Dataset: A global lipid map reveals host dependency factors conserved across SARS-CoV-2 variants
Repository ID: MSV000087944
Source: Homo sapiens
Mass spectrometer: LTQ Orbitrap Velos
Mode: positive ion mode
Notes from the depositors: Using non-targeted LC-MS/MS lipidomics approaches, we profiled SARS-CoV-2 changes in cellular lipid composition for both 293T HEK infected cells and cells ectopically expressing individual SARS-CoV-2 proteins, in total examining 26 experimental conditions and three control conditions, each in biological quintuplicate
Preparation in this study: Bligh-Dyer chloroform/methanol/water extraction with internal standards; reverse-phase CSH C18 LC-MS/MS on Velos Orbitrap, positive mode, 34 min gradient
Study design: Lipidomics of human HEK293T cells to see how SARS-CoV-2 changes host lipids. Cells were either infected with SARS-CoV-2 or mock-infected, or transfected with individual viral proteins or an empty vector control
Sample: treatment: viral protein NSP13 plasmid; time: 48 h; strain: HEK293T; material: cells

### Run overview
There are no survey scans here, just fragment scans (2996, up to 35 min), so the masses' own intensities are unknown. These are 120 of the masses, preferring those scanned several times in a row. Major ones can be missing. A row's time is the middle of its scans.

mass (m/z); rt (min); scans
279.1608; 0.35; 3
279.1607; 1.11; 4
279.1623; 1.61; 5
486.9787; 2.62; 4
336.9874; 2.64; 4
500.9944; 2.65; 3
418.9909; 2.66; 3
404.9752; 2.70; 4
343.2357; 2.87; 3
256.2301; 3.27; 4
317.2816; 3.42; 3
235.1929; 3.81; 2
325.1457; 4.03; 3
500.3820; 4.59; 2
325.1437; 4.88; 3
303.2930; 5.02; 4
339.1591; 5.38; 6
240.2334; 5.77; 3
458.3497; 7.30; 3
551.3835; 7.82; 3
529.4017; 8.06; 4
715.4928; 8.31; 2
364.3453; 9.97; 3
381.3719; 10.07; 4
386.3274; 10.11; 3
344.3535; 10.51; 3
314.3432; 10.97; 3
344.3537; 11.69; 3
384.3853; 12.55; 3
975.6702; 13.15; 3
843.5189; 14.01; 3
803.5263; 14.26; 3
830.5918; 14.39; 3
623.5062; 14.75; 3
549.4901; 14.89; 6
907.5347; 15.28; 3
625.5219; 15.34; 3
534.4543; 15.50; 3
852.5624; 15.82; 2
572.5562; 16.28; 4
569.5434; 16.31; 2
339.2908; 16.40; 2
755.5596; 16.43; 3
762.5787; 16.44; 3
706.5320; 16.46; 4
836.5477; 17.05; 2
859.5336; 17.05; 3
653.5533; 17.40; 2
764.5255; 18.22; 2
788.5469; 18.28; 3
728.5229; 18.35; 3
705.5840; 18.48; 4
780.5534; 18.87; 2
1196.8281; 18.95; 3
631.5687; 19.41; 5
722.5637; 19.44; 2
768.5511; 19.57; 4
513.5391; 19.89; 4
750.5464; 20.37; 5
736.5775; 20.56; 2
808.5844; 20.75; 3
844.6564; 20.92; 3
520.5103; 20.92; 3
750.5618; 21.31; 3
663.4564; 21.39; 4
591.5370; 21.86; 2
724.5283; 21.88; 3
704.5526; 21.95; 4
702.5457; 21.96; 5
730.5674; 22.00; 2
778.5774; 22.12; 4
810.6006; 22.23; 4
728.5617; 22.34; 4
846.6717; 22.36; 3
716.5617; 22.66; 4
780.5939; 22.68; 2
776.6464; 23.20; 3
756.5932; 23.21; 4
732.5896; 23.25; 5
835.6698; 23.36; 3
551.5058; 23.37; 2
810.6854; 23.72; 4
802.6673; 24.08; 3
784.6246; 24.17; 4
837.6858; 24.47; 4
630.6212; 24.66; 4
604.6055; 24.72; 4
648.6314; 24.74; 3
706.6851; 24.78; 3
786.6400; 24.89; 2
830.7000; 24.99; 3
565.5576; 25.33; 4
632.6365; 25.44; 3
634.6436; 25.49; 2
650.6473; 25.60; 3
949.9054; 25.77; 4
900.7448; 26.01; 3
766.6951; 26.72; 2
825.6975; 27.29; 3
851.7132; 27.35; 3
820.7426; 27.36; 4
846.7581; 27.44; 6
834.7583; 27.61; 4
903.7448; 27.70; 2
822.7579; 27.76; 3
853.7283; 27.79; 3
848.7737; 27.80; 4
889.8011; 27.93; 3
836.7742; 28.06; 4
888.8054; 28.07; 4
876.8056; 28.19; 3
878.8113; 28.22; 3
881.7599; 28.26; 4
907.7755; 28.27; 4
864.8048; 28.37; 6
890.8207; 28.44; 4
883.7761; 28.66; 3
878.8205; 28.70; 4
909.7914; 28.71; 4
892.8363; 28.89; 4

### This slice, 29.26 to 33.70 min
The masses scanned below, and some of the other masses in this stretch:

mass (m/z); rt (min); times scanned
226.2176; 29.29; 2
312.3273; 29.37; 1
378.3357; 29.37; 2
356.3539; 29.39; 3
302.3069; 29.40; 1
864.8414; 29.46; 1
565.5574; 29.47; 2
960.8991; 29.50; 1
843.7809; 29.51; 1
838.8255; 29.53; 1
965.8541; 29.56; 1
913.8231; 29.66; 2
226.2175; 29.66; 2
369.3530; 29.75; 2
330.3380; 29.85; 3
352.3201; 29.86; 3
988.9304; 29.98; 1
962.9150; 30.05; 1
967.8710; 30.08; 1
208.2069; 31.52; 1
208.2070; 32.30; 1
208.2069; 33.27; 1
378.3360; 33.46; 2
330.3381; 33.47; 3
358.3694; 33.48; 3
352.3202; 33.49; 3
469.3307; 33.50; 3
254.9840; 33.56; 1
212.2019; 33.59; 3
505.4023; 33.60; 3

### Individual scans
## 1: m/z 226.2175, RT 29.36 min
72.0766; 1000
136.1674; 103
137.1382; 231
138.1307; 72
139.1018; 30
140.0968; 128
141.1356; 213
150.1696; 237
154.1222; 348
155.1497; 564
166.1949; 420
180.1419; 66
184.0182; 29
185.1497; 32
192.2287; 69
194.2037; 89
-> Best ion formula, uncertain: C14H28NO+. A better scan would help confirm this. Some main peaks are unassigned, so the spectrum may be mixed.

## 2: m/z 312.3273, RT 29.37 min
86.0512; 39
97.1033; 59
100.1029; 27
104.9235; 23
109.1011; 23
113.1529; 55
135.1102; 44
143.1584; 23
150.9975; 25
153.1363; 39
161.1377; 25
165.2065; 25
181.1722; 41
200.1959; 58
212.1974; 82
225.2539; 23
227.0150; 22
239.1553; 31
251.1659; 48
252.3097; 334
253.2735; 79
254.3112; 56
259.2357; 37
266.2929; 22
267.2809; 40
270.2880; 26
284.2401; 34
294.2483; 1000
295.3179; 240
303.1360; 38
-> Composition C20H42NO+; not identified further. A better scan would help confirm this. Some main peaks are unassigned, so the spectrum may be mixed.

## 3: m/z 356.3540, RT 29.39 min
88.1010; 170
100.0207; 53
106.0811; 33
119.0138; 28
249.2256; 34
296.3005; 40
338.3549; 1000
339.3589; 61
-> Best ion formula, uncertain: C22H46NO2+. Some main peaks are unassigned, so the spectrum may be mixed.

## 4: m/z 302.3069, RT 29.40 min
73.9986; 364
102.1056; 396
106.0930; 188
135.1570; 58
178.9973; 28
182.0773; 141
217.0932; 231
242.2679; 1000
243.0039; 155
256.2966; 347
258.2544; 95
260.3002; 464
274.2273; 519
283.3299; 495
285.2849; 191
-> Best ion formula, uncertain: C18H40NO2+. Some main peaks are unassigned, so the spectrum may be mixed.

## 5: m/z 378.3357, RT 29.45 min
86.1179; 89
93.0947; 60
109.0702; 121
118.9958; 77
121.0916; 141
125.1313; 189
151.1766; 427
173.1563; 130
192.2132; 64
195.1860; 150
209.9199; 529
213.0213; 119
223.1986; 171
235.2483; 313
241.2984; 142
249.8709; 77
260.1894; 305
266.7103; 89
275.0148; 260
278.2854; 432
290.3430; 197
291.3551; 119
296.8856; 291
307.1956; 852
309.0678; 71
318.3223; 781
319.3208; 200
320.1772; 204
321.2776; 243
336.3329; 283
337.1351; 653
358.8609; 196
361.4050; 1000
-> Best ion formula, uncertain: C22H45NNaO2+. This ion alone may not settle the call. Some main peaks are unassigned, so the spectrum may be mixed.

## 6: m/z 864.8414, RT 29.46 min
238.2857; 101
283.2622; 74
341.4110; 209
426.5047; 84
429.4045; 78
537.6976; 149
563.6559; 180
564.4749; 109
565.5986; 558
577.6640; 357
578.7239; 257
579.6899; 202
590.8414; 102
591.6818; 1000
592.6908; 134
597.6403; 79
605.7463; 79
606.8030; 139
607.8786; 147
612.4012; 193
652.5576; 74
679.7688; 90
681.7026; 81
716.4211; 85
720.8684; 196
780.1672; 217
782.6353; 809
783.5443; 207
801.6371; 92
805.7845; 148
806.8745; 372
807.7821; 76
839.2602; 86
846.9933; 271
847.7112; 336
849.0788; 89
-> Best ion formula, uncertain: C55H110NO5+.

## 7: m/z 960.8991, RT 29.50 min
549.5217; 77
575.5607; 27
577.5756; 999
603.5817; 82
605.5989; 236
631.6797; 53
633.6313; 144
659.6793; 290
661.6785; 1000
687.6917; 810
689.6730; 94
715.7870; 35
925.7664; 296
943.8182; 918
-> Best ion formula, uncertain: C61H118NO6+.

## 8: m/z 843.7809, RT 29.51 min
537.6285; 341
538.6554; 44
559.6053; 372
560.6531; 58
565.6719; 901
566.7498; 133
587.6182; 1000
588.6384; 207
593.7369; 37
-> Best ion formula, uncertain: C53H104NaO5+. This ion alone may not settle the call.

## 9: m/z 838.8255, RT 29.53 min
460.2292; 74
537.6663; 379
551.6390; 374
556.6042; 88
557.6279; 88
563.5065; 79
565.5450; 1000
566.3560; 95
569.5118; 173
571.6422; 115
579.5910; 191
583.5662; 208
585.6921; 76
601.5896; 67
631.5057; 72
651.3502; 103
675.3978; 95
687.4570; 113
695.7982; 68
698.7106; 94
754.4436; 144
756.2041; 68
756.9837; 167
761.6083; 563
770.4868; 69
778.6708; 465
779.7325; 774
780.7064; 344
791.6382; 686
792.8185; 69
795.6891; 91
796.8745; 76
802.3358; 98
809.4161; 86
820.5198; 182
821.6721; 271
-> Best ion formula, uncertain: C53H108NO5+.

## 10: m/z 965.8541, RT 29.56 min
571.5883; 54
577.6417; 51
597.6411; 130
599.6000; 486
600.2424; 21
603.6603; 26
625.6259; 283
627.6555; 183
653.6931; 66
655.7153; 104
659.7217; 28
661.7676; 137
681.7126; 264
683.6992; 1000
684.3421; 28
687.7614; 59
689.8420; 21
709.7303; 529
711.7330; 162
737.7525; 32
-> Best ion formula, uncertain: C61H114NaO6+. A better scan would help confirm this.

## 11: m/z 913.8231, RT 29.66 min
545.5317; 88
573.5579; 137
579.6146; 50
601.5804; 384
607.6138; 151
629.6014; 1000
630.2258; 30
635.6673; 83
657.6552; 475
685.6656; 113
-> Composition C57H110NaO6+; not identified further. A better scan would help confirm this.

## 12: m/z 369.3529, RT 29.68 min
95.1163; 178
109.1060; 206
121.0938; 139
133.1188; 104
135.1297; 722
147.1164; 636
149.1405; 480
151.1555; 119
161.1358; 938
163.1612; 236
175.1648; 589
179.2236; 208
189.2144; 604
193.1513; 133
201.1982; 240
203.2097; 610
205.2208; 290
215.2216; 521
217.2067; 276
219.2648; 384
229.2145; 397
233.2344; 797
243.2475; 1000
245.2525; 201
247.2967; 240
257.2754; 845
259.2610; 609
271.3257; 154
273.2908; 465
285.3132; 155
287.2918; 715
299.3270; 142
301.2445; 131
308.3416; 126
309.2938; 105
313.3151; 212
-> Composition C27H45+; not identified further. A better scan would help confirm this. Some main peaks are unassigned, so the spectrum may be mixed.

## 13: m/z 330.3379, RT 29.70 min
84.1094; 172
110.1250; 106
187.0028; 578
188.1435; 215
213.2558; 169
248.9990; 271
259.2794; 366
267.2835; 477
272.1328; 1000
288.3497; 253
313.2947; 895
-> C20H44NO2+; most likely C20H40O2 as [M+NH4]+. No structure assigned. Some main peaks are unassigned, so the spectrum may be mixed.

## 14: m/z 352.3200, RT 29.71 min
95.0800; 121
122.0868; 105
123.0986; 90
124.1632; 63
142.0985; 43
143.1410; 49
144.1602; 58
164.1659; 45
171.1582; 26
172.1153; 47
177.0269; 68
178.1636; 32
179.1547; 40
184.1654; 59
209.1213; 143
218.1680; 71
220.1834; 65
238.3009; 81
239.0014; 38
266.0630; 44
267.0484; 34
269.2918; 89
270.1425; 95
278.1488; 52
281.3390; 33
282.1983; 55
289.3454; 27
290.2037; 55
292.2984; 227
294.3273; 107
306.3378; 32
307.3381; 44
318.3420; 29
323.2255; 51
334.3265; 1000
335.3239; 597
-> Composition C20H43NNaO2+; not identified further. This ion alone may not settle the call. Some main peaks are unassigned, so the spectrum may be mixed.

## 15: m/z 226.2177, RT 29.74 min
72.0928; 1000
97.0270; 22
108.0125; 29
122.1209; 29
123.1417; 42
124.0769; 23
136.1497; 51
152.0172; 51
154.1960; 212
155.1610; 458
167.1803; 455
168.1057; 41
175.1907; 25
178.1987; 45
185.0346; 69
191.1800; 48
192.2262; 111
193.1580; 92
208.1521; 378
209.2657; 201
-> Best ion formula, uncertain: C14H28NO+. A better scan would help confirm this. (p = 0.89).
Peaks: m/z 167.1803 C12H23+ (C2H5NO lost) | m/z 191.1800 C14H23+ (H2O + NH3 lost)

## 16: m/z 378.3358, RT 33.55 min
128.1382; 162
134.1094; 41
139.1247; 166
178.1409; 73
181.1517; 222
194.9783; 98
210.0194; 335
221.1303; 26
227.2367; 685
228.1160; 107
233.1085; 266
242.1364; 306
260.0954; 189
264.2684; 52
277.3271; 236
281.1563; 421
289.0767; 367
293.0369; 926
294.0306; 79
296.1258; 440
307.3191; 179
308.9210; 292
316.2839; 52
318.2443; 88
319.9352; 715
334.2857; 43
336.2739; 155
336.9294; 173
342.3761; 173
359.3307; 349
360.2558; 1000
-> Best ion formula, uncertain: C22H45NNaO2+. This ion alone may not settle the call. Some main peaks are unassigned, so the spectrum may be mixed.

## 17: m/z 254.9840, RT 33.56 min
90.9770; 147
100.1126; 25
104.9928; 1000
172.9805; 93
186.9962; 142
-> Probably not a sample metabolite as such: salt cluster ion, C5H7O6Na4+. (p = 0.97)

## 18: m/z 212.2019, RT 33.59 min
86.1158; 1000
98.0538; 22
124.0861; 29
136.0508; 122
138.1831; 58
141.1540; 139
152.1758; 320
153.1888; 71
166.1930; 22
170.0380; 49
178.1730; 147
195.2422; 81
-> Best ion formula, uncertain: C13H26NO+. Some main peaks are unassigned, so the spectrum may be mixed.

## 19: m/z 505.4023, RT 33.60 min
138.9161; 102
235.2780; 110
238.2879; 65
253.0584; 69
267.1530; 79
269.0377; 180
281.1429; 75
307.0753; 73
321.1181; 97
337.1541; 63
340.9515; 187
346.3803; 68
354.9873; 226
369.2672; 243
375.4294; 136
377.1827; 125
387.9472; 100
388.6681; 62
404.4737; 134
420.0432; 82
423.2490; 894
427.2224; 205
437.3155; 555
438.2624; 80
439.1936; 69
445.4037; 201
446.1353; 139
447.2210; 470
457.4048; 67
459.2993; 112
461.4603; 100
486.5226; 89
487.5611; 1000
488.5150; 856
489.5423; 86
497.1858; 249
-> Best ion formula, uncertain: C30H53N2O4+. A better scan would help confirm this. Some main peaks are unassigned, so the spectrum may be mixed.

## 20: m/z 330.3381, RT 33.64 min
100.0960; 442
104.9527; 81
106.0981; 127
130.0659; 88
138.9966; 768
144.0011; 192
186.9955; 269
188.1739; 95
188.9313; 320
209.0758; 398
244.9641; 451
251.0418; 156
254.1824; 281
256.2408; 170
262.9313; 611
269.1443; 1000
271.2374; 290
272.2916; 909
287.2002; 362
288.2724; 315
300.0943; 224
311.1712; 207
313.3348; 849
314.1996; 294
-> Best ion formula, uncertain: C20H44NO2+. Some main peaks are unassigned, so the spectrum may be mixed.

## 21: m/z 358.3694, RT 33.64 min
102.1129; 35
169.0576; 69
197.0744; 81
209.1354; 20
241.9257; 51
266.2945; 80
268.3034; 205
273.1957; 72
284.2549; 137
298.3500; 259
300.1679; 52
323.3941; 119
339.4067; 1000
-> Best ion formula, uncertain: C22H48NO2+. Some main peaks are unassigned, so the spectrum may be mixed.

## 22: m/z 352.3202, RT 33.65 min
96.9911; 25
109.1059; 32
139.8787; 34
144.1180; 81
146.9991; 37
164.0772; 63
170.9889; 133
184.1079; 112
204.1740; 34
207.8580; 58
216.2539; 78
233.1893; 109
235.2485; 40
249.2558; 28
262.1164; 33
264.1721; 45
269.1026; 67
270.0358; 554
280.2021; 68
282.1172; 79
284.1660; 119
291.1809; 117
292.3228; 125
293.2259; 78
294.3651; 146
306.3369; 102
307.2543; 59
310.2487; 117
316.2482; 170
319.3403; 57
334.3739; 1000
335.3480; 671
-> Best ion formula, uncertain: C20H43NNaO2+. This ion alone may not settle the call. Some main peaks are unassigned, so the spectrum may be mixed.

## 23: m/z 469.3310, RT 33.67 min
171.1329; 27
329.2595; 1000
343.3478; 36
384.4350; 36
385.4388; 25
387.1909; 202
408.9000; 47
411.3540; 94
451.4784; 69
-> Best ion formula, uncertain: C28H46NaO4+. A better scan would help confirm this. Some main peaks are unassigned, so the spectrum may be mixed.

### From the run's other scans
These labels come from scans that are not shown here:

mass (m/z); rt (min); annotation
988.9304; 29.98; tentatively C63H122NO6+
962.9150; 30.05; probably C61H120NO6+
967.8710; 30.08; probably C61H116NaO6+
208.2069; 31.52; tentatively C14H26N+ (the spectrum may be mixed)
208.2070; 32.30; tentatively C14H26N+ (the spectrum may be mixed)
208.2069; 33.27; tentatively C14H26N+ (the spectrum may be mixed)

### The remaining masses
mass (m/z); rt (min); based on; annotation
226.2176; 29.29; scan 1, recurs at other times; tentatively C14H28NO+ (the spectrum may be mixed) (perhaps background, or a peak's tail)
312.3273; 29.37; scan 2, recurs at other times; probably C20H42NO+ (the spectrum may be mixed) (perhaps background, or a peak's tail)
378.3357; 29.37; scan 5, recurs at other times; tentatively C22H45NNaO2+ (the spectrum may be mixed) (perhaps background, or a peak's tail)
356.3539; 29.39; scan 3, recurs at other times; tentatively C22H46NO2+ (the spectrum may be mixed) (perhaps background, or a peak's tail)
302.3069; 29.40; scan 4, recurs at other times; tentatively C18H40NO2+ (the spectrum may be mixed) (perhaps background, or a peak's tail)
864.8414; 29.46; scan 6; tentatively C55H110NO5+
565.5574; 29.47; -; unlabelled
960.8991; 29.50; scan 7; tentatively C61H118NO6+
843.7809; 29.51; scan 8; tentatively C53H104NaO5+
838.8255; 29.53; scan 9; tentatively C53H108NO5+
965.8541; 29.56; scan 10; tentatively C61H114NaO6+
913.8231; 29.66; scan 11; probably C57H110NaO6+
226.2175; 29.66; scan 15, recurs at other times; tentatively C14H28NO+ (perhaps background, or a peak's tail)
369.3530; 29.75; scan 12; probably C27H45+ (the spectrum may be mixed)
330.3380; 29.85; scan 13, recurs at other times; probably C20H40O2 [M+NH4]+ (the spectrum may be mixed) (perhaps background, or a peak's tail)
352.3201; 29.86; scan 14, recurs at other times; probably C20H43NNaO2+ (the spectrum may be mixed) (perhaps background, or a peak's tail)
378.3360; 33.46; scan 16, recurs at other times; tentatively C22H45NNaO2+ (the spectrum may be mixed) (perhaps background, or a peak's tail)
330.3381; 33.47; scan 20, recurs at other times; tentatively C20H44NO2+ (the spectrum may be mixed) (perhaps background, or a peak's tail)
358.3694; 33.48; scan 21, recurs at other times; tentatively C22H48NO2+ (the spectrum may be mixed) (perhaps background, or a peak's tail)
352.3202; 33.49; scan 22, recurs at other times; tentatively C20H43NNaO2+ (the spectrum may be mixed) (perhaps background, or a peak's tail)
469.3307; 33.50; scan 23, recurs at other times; tentatively C28H46NaO4+ (the spectrum may be mixed) (perhaps background, or a peak's tail)
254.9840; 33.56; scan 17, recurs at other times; probably a salt cluster ion (perhaps background, or a peak's tail)
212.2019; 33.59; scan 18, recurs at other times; tentatively C13H26NO+ (the spectrum may be mixed) (perhaps background, or a peak's tail)
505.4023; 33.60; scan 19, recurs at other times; tentatively C30H53N2O4+ (the spectrum may be mixed) (perhaps background, or a peak's tail)